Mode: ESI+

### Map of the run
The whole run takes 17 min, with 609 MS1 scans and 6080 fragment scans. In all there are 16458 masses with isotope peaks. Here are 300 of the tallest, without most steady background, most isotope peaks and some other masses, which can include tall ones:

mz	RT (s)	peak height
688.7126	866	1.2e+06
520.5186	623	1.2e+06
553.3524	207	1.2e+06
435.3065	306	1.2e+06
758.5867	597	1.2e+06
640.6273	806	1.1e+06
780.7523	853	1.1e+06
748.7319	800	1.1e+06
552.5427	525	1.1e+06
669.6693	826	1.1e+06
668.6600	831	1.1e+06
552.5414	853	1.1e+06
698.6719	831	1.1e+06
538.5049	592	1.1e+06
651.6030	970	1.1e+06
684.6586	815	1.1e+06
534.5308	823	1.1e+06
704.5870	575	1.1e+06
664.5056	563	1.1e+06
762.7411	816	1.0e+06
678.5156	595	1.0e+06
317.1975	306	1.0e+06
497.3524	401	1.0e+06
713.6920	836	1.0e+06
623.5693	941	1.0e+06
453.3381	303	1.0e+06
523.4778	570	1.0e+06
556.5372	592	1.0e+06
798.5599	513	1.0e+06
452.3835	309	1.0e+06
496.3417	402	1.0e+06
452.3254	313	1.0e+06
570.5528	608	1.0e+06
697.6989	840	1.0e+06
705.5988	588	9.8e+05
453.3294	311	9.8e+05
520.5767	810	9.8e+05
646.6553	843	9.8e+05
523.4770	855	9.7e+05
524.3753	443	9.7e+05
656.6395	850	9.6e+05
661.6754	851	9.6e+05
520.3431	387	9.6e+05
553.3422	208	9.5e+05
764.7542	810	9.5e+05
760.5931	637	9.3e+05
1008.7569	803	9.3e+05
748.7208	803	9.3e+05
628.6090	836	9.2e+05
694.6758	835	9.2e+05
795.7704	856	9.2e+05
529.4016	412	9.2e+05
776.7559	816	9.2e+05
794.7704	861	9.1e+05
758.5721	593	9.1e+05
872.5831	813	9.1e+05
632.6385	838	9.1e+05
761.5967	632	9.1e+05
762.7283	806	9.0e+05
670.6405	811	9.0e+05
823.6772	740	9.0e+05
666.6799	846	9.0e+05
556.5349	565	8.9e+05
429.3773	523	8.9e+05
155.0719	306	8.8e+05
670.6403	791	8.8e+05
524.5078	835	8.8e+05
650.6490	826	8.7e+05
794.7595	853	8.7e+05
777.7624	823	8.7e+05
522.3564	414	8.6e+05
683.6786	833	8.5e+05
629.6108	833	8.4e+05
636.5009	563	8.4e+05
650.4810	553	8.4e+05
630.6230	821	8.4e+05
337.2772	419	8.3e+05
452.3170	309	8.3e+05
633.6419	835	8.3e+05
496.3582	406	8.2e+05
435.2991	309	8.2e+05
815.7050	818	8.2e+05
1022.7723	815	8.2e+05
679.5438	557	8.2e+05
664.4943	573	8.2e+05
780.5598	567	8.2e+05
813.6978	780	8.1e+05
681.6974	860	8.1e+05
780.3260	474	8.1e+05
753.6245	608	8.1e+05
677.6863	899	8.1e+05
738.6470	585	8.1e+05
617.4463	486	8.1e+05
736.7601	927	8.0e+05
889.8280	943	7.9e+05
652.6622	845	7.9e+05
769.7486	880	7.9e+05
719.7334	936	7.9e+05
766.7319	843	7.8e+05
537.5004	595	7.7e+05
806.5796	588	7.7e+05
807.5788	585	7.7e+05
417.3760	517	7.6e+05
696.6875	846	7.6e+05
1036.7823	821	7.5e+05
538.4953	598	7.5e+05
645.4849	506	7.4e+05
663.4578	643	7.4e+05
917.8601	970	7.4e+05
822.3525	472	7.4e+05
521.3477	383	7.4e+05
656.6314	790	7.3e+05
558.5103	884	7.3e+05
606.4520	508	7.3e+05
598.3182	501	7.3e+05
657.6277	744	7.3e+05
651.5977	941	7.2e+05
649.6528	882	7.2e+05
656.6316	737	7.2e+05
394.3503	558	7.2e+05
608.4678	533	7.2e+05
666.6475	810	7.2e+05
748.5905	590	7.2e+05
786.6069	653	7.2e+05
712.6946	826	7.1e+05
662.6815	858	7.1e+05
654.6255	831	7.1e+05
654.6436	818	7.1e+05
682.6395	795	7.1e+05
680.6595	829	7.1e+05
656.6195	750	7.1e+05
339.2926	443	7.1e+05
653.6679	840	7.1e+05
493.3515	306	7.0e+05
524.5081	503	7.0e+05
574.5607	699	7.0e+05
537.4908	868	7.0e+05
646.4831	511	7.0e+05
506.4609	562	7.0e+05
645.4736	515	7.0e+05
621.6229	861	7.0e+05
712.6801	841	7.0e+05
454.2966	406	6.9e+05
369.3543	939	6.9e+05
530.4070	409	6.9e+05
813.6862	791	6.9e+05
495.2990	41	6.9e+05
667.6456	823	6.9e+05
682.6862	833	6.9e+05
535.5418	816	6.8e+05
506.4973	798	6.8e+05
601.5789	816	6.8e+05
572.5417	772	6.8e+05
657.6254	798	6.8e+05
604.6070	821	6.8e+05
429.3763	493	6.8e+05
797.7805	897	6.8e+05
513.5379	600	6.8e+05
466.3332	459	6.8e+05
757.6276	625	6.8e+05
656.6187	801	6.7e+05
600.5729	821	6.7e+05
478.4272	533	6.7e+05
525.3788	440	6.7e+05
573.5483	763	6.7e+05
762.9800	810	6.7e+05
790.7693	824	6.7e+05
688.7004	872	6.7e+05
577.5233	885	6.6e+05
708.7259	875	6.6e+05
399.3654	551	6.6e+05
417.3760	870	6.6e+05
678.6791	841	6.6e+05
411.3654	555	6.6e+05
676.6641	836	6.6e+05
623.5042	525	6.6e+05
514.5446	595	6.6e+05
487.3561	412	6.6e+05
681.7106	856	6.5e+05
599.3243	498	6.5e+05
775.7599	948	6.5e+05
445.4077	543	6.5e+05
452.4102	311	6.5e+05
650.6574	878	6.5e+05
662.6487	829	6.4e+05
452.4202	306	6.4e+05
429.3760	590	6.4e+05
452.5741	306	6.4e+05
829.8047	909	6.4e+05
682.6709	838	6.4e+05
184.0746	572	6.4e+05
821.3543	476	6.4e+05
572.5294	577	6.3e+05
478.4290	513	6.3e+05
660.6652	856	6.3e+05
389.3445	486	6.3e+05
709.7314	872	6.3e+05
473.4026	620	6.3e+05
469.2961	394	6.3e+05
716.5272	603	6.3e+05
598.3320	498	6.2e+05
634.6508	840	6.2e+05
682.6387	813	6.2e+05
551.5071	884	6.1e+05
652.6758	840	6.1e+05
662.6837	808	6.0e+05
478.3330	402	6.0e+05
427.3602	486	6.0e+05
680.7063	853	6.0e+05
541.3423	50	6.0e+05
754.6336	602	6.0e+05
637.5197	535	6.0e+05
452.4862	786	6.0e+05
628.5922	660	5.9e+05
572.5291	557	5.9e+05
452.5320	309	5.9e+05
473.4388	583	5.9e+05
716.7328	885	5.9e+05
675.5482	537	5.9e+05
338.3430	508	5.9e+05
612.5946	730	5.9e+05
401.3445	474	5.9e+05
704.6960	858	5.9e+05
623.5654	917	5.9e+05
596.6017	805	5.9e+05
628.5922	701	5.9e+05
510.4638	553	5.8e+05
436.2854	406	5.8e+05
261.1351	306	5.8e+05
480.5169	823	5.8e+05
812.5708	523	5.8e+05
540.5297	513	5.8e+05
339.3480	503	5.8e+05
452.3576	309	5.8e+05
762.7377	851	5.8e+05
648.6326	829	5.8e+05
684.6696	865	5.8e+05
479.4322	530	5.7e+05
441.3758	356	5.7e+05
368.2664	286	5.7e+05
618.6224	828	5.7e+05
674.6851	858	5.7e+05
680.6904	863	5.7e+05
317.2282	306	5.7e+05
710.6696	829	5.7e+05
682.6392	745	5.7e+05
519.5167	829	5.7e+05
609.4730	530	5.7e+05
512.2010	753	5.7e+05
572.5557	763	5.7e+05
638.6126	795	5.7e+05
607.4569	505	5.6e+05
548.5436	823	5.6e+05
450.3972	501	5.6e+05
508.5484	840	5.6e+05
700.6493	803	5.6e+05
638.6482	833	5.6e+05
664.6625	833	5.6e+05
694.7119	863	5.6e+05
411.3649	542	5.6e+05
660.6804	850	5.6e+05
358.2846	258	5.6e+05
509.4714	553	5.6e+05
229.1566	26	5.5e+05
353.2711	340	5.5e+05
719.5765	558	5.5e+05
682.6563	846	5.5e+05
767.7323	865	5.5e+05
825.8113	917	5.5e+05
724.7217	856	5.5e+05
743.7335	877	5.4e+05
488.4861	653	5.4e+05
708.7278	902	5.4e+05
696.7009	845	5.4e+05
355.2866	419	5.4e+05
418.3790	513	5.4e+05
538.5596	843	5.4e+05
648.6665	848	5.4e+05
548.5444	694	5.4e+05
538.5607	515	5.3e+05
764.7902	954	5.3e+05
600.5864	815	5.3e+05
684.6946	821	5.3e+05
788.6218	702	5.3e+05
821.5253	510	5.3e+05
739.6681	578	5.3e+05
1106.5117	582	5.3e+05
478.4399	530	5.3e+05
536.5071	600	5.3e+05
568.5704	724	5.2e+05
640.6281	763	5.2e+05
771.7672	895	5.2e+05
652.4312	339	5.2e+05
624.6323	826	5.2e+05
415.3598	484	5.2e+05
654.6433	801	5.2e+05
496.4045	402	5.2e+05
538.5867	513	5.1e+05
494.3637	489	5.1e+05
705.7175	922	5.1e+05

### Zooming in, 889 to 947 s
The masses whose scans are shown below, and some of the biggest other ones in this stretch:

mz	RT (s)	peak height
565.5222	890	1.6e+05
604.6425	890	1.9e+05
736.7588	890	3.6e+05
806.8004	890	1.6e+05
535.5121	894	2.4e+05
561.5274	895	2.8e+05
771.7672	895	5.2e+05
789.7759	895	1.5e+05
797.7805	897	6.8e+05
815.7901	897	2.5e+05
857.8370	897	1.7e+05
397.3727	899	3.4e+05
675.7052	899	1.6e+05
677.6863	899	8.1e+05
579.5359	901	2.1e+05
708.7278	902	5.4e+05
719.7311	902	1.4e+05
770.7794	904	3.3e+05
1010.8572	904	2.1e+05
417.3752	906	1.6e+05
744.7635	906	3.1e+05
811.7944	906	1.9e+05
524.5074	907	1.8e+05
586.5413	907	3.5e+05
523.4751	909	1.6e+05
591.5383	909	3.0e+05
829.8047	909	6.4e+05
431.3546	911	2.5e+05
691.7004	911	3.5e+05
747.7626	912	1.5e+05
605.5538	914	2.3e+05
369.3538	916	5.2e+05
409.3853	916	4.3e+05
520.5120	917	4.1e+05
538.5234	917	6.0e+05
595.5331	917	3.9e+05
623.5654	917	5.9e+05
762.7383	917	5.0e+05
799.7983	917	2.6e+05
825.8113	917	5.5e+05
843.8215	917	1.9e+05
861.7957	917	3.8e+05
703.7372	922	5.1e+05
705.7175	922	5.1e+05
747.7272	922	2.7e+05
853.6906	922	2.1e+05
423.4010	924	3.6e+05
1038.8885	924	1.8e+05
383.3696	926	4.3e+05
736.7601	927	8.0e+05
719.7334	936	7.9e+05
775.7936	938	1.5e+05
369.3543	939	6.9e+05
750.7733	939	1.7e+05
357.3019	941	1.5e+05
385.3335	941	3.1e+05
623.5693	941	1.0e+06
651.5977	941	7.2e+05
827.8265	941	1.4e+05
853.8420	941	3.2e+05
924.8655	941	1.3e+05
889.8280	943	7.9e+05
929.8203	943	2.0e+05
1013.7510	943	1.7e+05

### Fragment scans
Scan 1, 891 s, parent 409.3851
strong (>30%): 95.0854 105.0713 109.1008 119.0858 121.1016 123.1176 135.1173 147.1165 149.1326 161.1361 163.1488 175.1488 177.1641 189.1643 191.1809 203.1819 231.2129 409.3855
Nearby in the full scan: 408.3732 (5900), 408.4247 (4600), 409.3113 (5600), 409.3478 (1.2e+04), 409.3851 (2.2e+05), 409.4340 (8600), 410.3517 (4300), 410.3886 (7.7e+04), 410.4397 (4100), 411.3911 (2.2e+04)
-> Ion formula C30H49+; adduct and structure open. (p = 0.97).
Annotated peaks:
  95.0854 C7H11+
  105.0713 C8H9+
  109.1008 C8H13+
  119.0858 C9H11+
  121.1016 C9H13+
  123.1176 C9H15+
  135.1173 C10H15+
  147.1165 C11H15+
  149.1326 C11H17+
  163.1488 C12H19+
  175.1488 C13H19+
  177.1641 C13H21+
  189.1643 C14H21+
  191.1809 C14H23+
  231.2129 C17H27+
  409.3855 C30H49+ (precursor)

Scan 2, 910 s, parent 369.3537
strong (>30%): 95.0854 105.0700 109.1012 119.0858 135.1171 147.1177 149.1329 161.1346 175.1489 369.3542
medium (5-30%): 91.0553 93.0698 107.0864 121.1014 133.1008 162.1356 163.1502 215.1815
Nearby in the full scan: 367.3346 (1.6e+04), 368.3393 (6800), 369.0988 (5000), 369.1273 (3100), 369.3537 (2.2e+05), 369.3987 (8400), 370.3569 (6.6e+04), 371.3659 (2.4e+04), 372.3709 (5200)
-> Likely formula C27H48O2 ([M+H-2H2O]+, ion C27H45+). (p = 0.83).
Candidates for C27H48O2 [M+H-2H2O]+, with the chance of each:
  5-beta-cholestan-3-beta,6-beta-diol, CC(C)CCCC(C)C1CCC2C3CC(O)C4CC(O)CCC4(C)C3CCC12C 0.13
  CC(C)CCCC(C)C1CCC2C3CCC4CC(O)CC(O)C4(C)C3CCC12C 0.06
  5beta-cholestane-3alpha,7alpha-diol, CC(C)CCCC(C)C1CCC2C3C(O)CC4CC(O)CCC4(C)C3CCC12C 0.05
  5alpha-Hydroxycholesterol, CC(C)CCCC(C)C1CCC2C3CCC4(O)CC(O)CCC4(C)C3CCC12C 0.05
  something else 0.71
Annotated peaks:
  91.0553 C7H7+
  93.0698 C7H9+
  95.0854 C7H11+
  105.0700 C8H9+
  107.0864 C8H11+
  109.1012 C8H13+
  119.0858 C9H11+
  121.1014 C9H13+
  133.1008 C10H13+
  135.1171 C10H15+
  147.1177 C11H15+
  149.1329 C11H17+
  175.1489 C13H19+
  215.1815 C16H23+
  369.3542 C27H45+ (precursor)

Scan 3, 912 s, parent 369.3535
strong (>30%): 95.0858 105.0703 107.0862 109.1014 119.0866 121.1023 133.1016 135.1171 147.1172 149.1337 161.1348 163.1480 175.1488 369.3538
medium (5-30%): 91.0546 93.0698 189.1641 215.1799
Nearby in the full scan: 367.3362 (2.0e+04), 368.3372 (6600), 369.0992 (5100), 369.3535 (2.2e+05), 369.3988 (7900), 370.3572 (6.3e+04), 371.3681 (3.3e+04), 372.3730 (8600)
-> Ion formula C27H45+; adduct and structure open. (p = 1.00). Class: Steroids and steroid derivatives.
Annotated peaks:
  91.0546 C7H7+
  93.0698 C7H9+
  95.0858 C7H11+
  105.0703 C8H9+
  107.0862 C8H11+
  109.1014 C8H13+
  119.0866 C9H11+
  121.1023 C9H13+
  133.1016 C10H13+
  135.1171 C10H15+
  147.1172 C11H15+
  149.1337 C11H17+
  163.1480 C12H19+
  175.1488 C13H19+
  189.1641 C14H21+
  215.1799 C16H23+
  369.3538 C27H45+ (precursor)

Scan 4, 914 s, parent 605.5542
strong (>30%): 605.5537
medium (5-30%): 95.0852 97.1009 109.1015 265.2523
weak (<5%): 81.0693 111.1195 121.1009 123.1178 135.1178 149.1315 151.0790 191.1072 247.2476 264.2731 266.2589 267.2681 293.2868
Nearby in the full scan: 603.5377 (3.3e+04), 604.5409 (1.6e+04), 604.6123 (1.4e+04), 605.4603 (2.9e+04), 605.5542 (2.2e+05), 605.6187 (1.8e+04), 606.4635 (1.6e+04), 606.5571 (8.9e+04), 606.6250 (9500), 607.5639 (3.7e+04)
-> Ion formula C39H73O4+; adduct and structure open. (p = 1.00). Class: Glycerolipids.
Annotated peaks:
  81.0693 C6H9+
  95.0852 C7H11+
  97.1009 C7H13+
  109.1015 C8H13+
  121.1009 C9H13+
  123.1178 C9H15+
  135.1178 C10H15+
  191.1072 C12H15O2+
  265.2523 C18H33O+
  267.2681 C18H35O+
  293.2868 C20H37O+
  605.5537 C39H73O4+ (precursor)

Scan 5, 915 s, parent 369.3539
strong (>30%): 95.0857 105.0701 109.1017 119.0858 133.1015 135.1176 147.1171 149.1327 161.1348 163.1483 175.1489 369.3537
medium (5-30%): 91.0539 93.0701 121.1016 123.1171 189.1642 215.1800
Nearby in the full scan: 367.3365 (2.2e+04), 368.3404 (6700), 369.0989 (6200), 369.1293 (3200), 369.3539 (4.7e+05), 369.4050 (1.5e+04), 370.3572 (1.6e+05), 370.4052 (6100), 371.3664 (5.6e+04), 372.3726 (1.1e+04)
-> Ion formula C27H45+; adduct and structure open. (p = 1.00). Class: Steroids and steroid derivatives.
Annotated peaks:
  91.0539 C7H7+
  93.0701 C7H9+
  95.0857 C7H11+
  105.0701 C8H9+
  109.1017 C8H13+
  119.0858 C9H11+
  121.1016 C9H13+
  123.1171 C9H15+
  133.1015 C10H13+
  135.1176 C10H15+
  147.1171 C11H15+
  149.1327 C11H17+
  163.1483 C12H19+
  175.1489 C13H19+
  189.1642 C14H21+
  215.1800 C16H23+
  369.3537 C27H45+ (precursor)

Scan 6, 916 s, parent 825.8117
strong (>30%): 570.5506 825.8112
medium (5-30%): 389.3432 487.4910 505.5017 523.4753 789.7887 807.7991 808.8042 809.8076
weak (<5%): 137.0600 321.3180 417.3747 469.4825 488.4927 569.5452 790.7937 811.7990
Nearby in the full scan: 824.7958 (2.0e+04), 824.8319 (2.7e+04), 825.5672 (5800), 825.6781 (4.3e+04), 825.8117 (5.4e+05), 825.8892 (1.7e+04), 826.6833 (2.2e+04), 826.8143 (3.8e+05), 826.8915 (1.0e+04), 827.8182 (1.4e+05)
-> Precursor loses H2O to 807.7991, 2 H2O to 789.7887.

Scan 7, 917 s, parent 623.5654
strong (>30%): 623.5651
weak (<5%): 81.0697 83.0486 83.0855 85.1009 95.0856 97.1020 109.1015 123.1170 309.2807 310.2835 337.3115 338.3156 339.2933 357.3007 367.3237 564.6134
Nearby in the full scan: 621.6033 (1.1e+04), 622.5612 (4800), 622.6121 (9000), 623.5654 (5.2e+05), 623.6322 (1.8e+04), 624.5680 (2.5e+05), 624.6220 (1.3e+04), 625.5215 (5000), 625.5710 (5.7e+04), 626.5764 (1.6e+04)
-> Tentative formulas, best first: C39H75O5+ 0.86. If right, neutral C39H74O5, [M+H]+. Under C39H75O5+: assigned ions: 367.3237 C23H43O3+, 357.3007 C21H41O4+, 337.3115 C22H41O2+, 309.2807 C20H37O2+, 123.1170 C9H15+, 109.1015 C8H13+, 97.1020 C7H13+, 95.0856 C7H11+, 85.1009 C6H13+, 83.0855 C6H11+, 83.0486 C5H7O+, 81.0697 C6H9+.

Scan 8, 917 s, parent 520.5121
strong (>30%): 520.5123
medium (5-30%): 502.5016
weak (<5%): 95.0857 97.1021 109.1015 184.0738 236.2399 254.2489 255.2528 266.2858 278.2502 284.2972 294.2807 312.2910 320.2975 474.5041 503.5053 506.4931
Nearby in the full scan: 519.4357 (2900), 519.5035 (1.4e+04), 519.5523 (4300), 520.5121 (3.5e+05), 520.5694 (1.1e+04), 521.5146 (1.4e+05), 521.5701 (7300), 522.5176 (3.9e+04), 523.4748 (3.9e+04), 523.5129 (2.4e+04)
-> Ion formula C34H66NO2+; adduct and structure open. (p = 0.97). Class: Sphingolipids.
Annotated peaks:
  95.0857 C7H11+
  97.1021 C7H13+
  109.1015 C8H13+
  254.2489 C16H32NO+
  266.2858 C18H36N+
  278.2502 C18H32NO+
  284.2972 C18H38NO+
  294.2807 C19H36NO+
  312.2910 C19H38NO2+
  320.2975 C21H38NO+
  474.5041 C33H64N+
  502.5016 C34H64NO+
  506.4931 C33H64NO2+
  520.5123 C34H66NO2+ (precursor)

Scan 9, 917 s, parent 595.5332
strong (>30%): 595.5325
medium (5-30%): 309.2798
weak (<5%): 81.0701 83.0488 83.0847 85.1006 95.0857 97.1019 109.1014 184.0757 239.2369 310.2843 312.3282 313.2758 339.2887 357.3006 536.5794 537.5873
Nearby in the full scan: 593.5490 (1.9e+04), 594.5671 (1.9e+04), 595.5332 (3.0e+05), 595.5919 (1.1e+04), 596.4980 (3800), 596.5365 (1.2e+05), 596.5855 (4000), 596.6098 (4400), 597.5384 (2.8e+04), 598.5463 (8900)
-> Tentative composition C37H71O5+. (p = 0.65).
Candidates, with the chance of each:
  CCCCCCCCCCCCCCCC(=O)OCC(CO)(CO)COC(=O)CCCCCCCCCCCCCCC as [M+H-H2O]+ 0.05
  CC(C)CCCCCCCCCCCCC(=O)OCC(CO)(CO)COC(=O)CCCCCCCCCCCCC(C)C as [M+H-H2O]+ 0.04
  CCCCCCCCCCCCCCCC(=O)OCC1(COC(=O)CCCCCCCCCCCCCCC)COC1 as [M+H]+ (in silico) 0.03
  something else 0.88
Annotated peaks:
  81.0701 C6H9+
  83.0488 C5H7O+
  85.1006 C6H13+
  95.0857 C7H11+
  97.1019 C7H13+
  109.1014 C8H13+
  239.2369 C16H31O+
  309.2798 C20H37O2+
  313.2758 C19H37O3+
  339.2887 C21H39O3+
  357.3006 C21H41O4+
  595.5325 C37H71O5+ (precursor)

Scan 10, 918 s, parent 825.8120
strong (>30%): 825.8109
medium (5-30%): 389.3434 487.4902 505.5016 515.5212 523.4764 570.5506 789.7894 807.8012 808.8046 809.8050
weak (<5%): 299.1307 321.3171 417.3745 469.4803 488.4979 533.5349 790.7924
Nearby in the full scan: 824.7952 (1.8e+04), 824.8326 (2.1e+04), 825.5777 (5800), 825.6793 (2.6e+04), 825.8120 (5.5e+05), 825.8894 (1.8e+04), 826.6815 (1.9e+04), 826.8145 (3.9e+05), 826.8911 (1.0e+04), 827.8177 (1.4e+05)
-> Precursor loses H2O to 807.8012, 2 H2O to 789.7894.

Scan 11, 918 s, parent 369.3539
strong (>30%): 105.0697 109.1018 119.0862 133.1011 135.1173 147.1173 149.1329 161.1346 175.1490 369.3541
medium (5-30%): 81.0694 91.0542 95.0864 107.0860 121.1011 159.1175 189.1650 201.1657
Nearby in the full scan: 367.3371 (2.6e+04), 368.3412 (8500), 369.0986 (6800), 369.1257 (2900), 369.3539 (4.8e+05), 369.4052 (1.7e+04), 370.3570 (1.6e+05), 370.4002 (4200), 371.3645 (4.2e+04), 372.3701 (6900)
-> Ion formula C27H45+; adduct and structure open. (p = 1.00). Class: Steroids and steroid derivatives.
Annotated peaks:
  81.0694 C6H9+
  91.0542 C7H7+
  95.0864 C7H11+
  105.0697 C8H9+
  107.0860 C8H11+
  109.1018 C8H13+
  119.0862 C9H11+
  121.1011 C9H13+
  133.1011 C10H13+
  135.1173 C10H15+
  147.1173 C11H15+
  149.1329 C11H17+
  159.1175 C12H15+
  175.1490 C13H19+
  189.1650 C14H21+
  201.1657 C15H21+
  369.3541 C27H45+ (precursor)

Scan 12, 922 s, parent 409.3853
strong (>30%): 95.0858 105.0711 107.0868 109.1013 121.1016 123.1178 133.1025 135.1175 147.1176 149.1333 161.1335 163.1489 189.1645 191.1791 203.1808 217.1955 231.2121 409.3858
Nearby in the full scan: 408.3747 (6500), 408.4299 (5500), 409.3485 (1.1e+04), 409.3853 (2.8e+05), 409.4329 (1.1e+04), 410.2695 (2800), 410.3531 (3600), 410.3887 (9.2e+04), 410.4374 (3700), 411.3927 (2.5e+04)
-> Ion formula C30H49+; adduct and structure open. (p = 1.00).
Annotated peaks:
  95.0858 C7H11+
  105.0711 C8H9+
  107.0868 C8H11+
  109.1013 C8H13+
  121.1016 C9H13+
  123.1178 C9H15+
  133.1025 C10H13+
  135.1175 C10H15+
  147.1176 C11H15+
  149.1333 C11H17+
  161.1335 C12H17+
  163.1489 C12H19+
  189.1645 C14H21+
  191.1791 C14H23+
  203.1808 C15H23+
  217.1955 C16H25+
  231.2121 C17H27+
  409.3858 C30H49+ (precursor)

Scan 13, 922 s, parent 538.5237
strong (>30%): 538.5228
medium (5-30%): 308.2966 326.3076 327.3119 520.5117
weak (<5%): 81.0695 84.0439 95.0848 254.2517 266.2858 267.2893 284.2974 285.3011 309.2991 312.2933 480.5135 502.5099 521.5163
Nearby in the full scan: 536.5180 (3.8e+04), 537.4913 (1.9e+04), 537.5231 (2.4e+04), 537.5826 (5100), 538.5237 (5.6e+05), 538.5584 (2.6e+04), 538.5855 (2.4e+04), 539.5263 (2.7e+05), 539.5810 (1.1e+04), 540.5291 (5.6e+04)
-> Ion formula C34H68NO3+; adduct and structure open. (p = 1.00). Class: Sphingolipids.
Annotated peaks:
  81.0695 C6H9+
  95.0848 C7H11+
  266.2858 C18H36N+
  284.2974 C18H38NO+
  308.2966 C20H38NO+
  326.3076 C20H40NO2+
  520.5117 C34H66NO2+
  538.5228 C34H68NO3+ (precursor)

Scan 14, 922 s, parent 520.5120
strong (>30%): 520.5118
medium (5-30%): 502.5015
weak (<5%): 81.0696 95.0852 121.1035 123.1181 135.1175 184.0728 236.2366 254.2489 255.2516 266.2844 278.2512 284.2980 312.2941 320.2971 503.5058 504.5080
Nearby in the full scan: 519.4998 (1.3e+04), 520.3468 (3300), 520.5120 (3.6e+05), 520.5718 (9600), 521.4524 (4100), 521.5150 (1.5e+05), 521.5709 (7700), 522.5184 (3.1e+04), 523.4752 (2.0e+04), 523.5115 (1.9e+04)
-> Ion formula C34H66NO2+; adduct and structure open. (p = 0.97).
Annotated peaks:
  81.0696 C6H9+
  95.0852 C7H11+
  123.1181 C9H15+
  135.1175 C10H15+
  236.2366 C16H30N+
  254.2489 C16H32NO+
  266.2844 C18H36N+
  320.2971 C21H38NO+
  502.5015 C34H64NO+
  520.5118 C34H66NO2+ (precursor)

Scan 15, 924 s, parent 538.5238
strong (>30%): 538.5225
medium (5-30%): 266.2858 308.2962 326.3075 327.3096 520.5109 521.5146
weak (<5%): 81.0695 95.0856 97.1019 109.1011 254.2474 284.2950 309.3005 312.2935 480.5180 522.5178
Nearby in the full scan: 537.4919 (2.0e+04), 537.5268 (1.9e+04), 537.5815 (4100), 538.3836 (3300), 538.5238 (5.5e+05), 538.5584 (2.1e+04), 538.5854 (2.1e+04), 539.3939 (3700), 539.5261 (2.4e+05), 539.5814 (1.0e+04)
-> Ion formula C34H68NO3+; adduct and structure open. (p = 1.00). Class: Sphingolipids.
Annotated peaks:
  95.0856 C7H11+
  109.1011 C8H13+
  254.2474 C16H32NO+
  266.2858 C18H36N+
  284.2950 C18H38NO+
  308.2962 C20H38NO+
  326.3075 C20H40NO2+
  480.5180 C32H66NO+
  520.5109 C34H66NO2+
  538.5225 C34H68NO3+ (precursor)

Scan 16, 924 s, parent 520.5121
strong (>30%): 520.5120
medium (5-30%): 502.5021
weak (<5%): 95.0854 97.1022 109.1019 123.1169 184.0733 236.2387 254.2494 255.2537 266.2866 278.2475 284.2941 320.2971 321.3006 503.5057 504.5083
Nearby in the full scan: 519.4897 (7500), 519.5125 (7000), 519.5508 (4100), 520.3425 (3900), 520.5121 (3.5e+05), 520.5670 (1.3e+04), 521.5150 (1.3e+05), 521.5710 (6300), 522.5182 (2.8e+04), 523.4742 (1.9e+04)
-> The ion is best explained as C34H66NO2+.
Annotated peaks:
  95.0854 C7H11+
  97.1022 C7H13+
  109.1019 C8H13+
  123.1169 C9H15+
  236.2387 C16H30N+
  254.2494 C16H32NO+
  266.2866 C18H36N+
  278.2475 C18H32NO+
  284.2941 C18H38NO+
  320.2971 C21H38NO+
  502.5021 C34H64NO+
  520.5120 C34H66NO2+ (precursor)

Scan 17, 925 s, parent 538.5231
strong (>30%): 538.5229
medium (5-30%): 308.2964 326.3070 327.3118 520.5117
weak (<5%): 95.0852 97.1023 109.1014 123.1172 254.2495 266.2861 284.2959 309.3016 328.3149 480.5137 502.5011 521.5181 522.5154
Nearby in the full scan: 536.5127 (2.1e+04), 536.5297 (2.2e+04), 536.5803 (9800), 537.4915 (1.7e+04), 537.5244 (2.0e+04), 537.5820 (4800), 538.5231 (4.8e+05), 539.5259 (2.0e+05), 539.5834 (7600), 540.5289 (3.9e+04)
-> Ion formula C34H68NO3+; adduct and structure open. (p = 1.00). Class: Sphingolipids.
Annotated peaks:
  95.0852 C7H11+
  109.1014 C8H13+
  254.2495 C16H32NO+
  266.2861 C18H36N+
  284.2959 C18H38NO+
  308.2964 C20H38NO+
  326.3070 C20H40NO2+
  502.5011 C34H64NO+
  520.5117 C34H66NO2+
  538.5229 C34H68NO3+ (precursor)

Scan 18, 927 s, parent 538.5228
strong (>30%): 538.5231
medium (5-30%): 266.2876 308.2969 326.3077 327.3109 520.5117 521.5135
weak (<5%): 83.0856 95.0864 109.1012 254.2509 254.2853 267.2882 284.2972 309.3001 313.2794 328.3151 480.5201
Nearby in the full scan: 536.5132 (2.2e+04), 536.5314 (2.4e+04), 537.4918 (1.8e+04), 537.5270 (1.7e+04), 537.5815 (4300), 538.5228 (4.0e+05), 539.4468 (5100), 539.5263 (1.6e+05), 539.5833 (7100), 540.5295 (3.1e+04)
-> Likely formula C34H69NO4 ([M+H-H2O]+, ion C34H68NO3+). (p = 0.97). Class: Sphingolipids.
Annotated peaks:
  83.0856 C6H11+
  95.0864 C7H11+
  109.1012 C8H13+
  254.2853 C17H36N+
  284.2972 C18H38NO+
  308.2969 C20H38NO+
  326.3077 C20H40NO2+
  520.5117 C34H66NO2+
  538.5231 C34H68NO3+ (precursor)

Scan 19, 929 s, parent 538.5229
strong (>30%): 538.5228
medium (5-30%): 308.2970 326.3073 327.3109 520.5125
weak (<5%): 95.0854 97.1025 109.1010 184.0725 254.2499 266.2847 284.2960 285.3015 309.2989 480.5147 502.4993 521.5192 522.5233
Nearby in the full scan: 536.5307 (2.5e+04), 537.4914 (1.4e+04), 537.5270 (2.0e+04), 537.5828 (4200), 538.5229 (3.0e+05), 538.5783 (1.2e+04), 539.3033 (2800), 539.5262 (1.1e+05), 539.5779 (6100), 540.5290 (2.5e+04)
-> Likely formula C34H69NO4 ([M+H-H2O]+, ion C34H68NO3+). (p = 0.96).
Annotated peaks:
  95.0854 C7H11+
  109.1010 C8H13+
  254.2499 C16H32NO+
  266.2847 C18H36N+
  284.2960 C18H38NO+
  308.2970 C20H38NO+
  326.3073 C20H40NO2+
  480.5147 C32H66NO+
  502.4993 C34H64NO+
  520.5125 C34H66NO2+
  538.5228 C34H68NO3+ (precursor)

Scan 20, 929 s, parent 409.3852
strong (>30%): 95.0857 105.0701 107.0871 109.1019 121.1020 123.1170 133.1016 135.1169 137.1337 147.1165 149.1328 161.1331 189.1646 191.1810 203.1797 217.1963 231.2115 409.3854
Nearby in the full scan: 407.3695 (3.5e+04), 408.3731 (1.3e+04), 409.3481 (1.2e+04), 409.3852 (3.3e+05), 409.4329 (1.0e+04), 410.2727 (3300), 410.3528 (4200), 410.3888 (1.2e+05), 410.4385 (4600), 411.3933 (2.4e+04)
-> Ion formula C30H49+; adduct and structure open. (p = 1.00).
Annotated peaks:
  95.0857 C7H11+
  105.0701 C8H9+
  109.1019 C8H13+
  121.1020 C9H13+
  123.1170 C9H15+
  133.1016 C10H13+
  135.1169 C10H15+
  137.1337 C10H17+
  147.1165 C11H15+
  149.1328 C11H17+
  161.1331 C12H17+
  189.1646 C14H21+
  191.1810 C14H23+
  203.1797 C15H23+
  217.1963 C16H25+
  231.2115 C17H27+
  409.3854 C30H49+ (precursor)

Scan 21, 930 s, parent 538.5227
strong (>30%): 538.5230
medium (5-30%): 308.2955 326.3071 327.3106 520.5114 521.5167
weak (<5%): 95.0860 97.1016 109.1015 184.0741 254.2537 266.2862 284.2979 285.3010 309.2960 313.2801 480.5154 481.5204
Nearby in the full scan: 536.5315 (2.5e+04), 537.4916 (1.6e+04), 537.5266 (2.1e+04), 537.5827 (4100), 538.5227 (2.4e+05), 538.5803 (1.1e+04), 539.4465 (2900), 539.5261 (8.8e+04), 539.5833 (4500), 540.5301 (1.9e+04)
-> Likely formula C34H69NO4 ([M+H-H2O]+, ion C34H68NO3+). (p = 0.95). Class: Sphingolipids.
Annotated peaks:
  95.0860 C7H11+
  97.1016 C7H13+
  109.1015 C8H13+
  266.2862 C18H36N+
  308.2955 C20H38NO+
  326.3071 C20H40NO2+
  480.5154 C32H66NO+
  520.5114 C34H66NO2+
  538.5230 C34H68NO3+ (precursor)

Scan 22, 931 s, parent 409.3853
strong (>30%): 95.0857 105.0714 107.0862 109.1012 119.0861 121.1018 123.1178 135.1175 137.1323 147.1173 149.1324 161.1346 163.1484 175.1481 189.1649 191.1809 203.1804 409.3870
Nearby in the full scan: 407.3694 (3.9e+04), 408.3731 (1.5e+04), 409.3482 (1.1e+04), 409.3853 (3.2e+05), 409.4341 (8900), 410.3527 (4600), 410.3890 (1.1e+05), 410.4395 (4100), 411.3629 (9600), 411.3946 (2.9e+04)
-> Ion formula C30H49+; adduct and structure open. (p = 1.00).
Annotated peaks:
  95.0857 C7H11+
  107.0862 C8H11+
  109.1012 C8H13+
  119.0861 C9H11+
  121.1018 C9H13+
  123.1178 C9H15+
  135.1175 C10H15+
  137.1323 C10H17+
  147.1173 C11H15+
  149.1324 C11H17+
  163.1484 C12H19+
  175.1481 C13H19+
  189.1649 C14H21+
  191.1809 C14H23+
  203.1804 C15H23+
  409.3870 C30H49+ (precursor)

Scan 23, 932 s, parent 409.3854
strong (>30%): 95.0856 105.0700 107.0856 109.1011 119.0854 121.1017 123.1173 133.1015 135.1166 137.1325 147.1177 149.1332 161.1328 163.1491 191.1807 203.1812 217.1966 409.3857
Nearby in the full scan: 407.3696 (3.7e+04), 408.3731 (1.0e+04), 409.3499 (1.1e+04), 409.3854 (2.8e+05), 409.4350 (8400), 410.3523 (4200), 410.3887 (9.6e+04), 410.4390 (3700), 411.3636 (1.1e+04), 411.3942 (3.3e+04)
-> Ion formula C30H49+; adduct and structure open. (p = 1.00).
Annotated peaks:
  95.0856 C7H11+
  105.0700 C8H9+
  107.0856 C8H11+
  109.1011 C8H13+
  119.0854 C9H11+
  121.1017 C9H13+
  123.1173 C9H15+
  133.1015 C10H13+
  135.1166 C10H15+
  137.1325 C10H17+
  147.1177 C11H15+
  149.1332 C11H17+
  161.1328 C12H17+
  163.1491 C12H19+
  191.1807 C14H23+
  203.1812 C15H23+
  217.1966 C16H25+
  409.3857 C30H49+ (precursor)

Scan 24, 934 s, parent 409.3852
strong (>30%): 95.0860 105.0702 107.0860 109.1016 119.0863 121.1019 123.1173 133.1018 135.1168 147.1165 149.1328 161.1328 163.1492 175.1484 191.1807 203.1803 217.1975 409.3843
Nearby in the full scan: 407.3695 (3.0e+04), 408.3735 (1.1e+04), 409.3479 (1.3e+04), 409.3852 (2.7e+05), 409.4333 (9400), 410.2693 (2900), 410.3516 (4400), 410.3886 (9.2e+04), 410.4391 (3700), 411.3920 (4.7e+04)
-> Ion formula C30H49+; adduct and structure open. (p = 1.00).
Annotated peaks:
  95.0860 C7H11+
  105.0702 C8H9+
  107.0860 C8H11+
  109.1016 C8H13+
  119.0863 C9H11+
  121.1019 C9H13+
  123.1173 C9H15+
  133.1018 C10H13+
  135.1168 C10H15+
  147.1165 C11H15+
  149.1328 C11H17+
  161.1328 C12H17+
  163.1492 C12H19+
  175.1484 C13H19+
  191.1807 C14H23+
  203.1803 C15H23+
  409.3843 C30H49+ (precursor)

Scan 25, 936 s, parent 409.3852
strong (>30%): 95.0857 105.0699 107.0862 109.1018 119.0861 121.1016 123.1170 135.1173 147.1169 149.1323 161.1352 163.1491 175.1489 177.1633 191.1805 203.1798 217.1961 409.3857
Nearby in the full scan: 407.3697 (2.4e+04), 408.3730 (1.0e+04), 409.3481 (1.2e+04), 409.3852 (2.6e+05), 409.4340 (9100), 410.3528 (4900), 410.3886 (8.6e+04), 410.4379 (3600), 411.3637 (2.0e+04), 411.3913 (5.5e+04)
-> Ion formula C30H49+; adduct and structure open. (p = 1.00).
Annotated peaks:
  95.0857 C7H11+
  105.0699 C8H9+
  107.0862 C8H11+
  109.1018 C8H13+
  119.0861 C9H11+
  121.1016 C9H13+
  123.1170 C9H15+
  135.1173 C10H15+
  147.1169 C11H15+
  149.1323 C11H17+
  163.1491 C12H19+
  175.1489 C13H19+
  177.1633 C13H21+
  191.1805 C14H23+
  203.1798 C15H23+
  217.1961 C16H25+
  409.3857 C30H49+ (precursor)

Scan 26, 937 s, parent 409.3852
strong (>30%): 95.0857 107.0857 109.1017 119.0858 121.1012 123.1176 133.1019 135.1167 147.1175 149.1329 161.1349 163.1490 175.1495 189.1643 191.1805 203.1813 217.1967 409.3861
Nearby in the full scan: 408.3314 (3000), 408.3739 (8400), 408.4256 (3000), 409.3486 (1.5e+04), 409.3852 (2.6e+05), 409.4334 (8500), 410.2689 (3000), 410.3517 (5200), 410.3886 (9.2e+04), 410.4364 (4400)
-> Ion formula C30H49+; adduct and structure open. (p = 1.00).
Annotated peaks:
  95.0857 C7H11+
  107.0857 C8H11+
  109.1017 C8H13+
  119.0858 C9H11+
  121.1012 C9H13+
  123.1176 C9H15+
  133.1019 C10H13+
  135.1167 C10H15+
  147.1175 C11H15+
  149.1329 C11H17+
  163.1490 C12H19+
  175.1495 C13H19+
  189.1643 C14H21+
  191.1805 C14H23+
  203.1813 C15H23+
  217.1967 C16H25+
  409.3861 C30H49+ (precursor)

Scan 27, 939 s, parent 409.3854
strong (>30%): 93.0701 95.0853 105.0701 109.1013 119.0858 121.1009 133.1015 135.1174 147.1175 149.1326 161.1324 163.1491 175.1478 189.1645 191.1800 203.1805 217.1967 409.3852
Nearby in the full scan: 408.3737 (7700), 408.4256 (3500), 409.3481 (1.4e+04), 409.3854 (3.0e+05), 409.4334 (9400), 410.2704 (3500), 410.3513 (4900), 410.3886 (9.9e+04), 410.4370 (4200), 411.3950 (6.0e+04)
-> Ion formula C30H49+; adduct and structure open. (p = 1.00).
Annotated peaks:
  93.0701 C7H9+
  95.0853 C7H11+
  105.0701 C8H9+
  109.1013 C8H13+
  119.0858 C9H11+
  121.1009 C9H13+
  133.1015 C10H13+
  135.1174 C10H15+
  147.1175 C11H15+
  149.1326 C11H17+
  161.1324 C12H17+
  163.1491 C12H19+
  175.1478 C13H19+
  189.1645 C14H21+
  191.1800 C14H23+
  203.1805 C15H23+
  217.1967 C16H25+
  409.3852 C30H49+ (precursor)

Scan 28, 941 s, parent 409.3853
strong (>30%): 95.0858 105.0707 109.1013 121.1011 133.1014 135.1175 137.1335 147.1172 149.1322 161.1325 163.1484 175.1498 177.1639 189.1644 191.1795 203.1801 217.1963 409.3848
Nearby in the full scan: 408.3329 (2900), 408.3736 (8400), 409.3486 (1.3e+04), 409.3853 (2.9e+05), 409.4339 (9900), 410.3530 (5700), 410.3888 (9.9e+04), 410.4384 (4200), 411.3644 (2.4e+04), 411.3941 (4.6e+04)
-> Ion formula C30H49+; adduct and structure open. (p = 1.00).
Annotated peaks:
  95.0858 C7H11+
  105.0707 C8H9+
  109.1013 C8H13+
  121.1011 C9H13+
  133.1014 C10H13+
  135.1175 C10H15+
  137.1335 C10H17+
  147.1172 C11H15+
  149.1322 C11H17+
  161.1325 C12H17+
  163.1484 C12H19+
  175.1498 C13H19+
  177.1639 C13H21+
  189.1644 C14H21+
  191.1795 C14H23+
  203.1801 C15H23+
  217.1963 C16H25+
  409.3848 C30H49+ (precursor)

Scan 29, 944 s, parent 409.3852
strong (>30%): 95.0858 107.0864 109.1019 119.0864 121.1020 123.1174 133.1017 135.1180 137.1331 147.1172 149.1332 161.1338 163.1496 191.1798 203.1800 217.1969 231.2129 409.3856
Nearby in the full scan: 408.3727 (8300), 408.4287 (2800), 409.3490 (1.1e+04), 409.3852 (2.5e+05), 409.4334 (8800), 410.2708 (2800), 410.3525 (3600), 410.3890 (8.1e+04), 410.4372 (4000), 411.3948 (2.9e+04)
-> Ion formula C30H49+; adduct and structure open. (p = 1.00).
Annotated peaks:
  95.0858 C7H11+
  107.0864 C8H11+
  109.1019 C8H13+
  119.0864 C9H11+
  121.1020 C9H13+
  123.1174 C9H15+
  133.1017 C10H13+
  135.1180 C10H15+
  137.1331 C10H17+
  147.1172 C11H15+
  149.1332 C11H17+
  161.1338 C12H17+
  163.1496 C12H19+
  191.1798 C14H23+
  203.1800 C15H23+
  217.1969 C16H25+
  231.2129 C17H27+
  409.3856 C30H49+ (precursor)

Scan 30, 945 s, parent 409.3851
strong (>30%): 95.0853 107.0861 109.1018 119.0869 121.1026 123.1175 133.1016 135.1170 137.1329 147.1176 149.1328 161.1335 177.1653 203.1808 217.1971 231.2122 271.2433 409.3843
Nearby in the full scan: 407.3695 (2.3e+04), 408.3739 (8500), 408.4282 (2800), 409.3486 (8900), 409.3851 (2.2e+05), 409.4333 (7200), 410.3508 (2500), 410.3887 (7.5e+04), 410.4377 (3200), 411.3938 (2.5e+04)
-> Ion formula C30H49+; adduct and structure open. (p = 1.00).
Annotated peaks:
  95.0853 C7H11+
  107.0861 C8H11+
  109.1018 C8H13+
  119.0869 C9H11+
  121.1026 C9H13+
  123.1175 C9H15+
  133.1016 C10H13+
  135.1170 C10H15+
  137.1329 C10H17+
  147.1176 C11H15+
  149.1328 C11H17+
  161.1335 C12H17+
  177.1653 C13H21+
  203.1808 C15H23+
  217.1971 C16H25+
  231.2122 C17H27+
  271.2433 C20H31+
  409.3843 C30H49+ (precursor)

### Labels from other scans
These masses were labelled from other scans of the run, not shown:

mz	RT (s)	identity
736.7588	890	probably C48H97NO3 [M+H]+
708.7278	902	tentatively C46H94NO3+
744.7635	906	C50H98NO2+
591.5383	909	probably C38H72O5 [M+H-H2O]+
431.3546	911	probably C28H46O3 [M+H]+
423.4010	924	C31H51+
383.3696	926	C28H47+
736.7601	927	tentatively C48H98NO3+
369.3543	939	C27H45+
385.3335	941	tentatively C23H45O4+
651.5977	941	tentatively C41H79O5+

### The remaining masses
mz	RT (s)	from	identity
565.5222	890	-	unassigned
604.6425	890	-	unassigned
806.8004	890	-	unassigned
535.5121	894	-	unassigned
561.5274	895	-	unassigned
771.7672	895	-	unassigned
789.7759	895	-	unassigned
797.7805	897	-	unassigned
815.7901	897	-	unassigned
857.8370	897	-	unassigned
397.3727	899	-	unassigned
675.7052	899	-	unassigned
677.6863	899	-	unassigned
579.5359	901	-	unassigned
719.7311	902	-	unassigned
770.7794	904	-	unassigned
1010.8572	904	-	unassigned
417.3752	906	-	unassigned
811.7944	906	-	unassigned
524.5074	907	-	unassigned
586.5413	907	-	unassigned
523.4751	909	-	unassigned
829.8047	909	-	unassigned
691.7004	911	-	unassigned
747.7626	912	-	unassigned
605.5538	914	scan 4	C39H73O4+
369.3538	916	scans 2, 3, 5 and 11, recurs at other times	probably C27H48O2 [M+H-2H2O]+ (perhaps background, or a peak's tail)
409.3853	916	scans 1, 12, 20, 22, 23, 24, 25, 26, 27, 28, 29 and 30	C30H49+
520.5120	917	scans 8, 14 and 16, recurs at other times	C34H66NO2+ (perhaps background, or a peak's tail)
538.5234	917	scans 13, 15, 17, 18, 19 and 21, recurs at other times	probably C34H69NO4 [M+H-H2O]+ (perhaps background, or a peak's tail)
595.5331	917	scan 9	tentatively C37H71O5+
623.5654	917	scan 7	unassigned
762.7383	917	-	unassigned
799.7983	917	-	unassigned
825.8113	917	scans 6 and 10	unassigned
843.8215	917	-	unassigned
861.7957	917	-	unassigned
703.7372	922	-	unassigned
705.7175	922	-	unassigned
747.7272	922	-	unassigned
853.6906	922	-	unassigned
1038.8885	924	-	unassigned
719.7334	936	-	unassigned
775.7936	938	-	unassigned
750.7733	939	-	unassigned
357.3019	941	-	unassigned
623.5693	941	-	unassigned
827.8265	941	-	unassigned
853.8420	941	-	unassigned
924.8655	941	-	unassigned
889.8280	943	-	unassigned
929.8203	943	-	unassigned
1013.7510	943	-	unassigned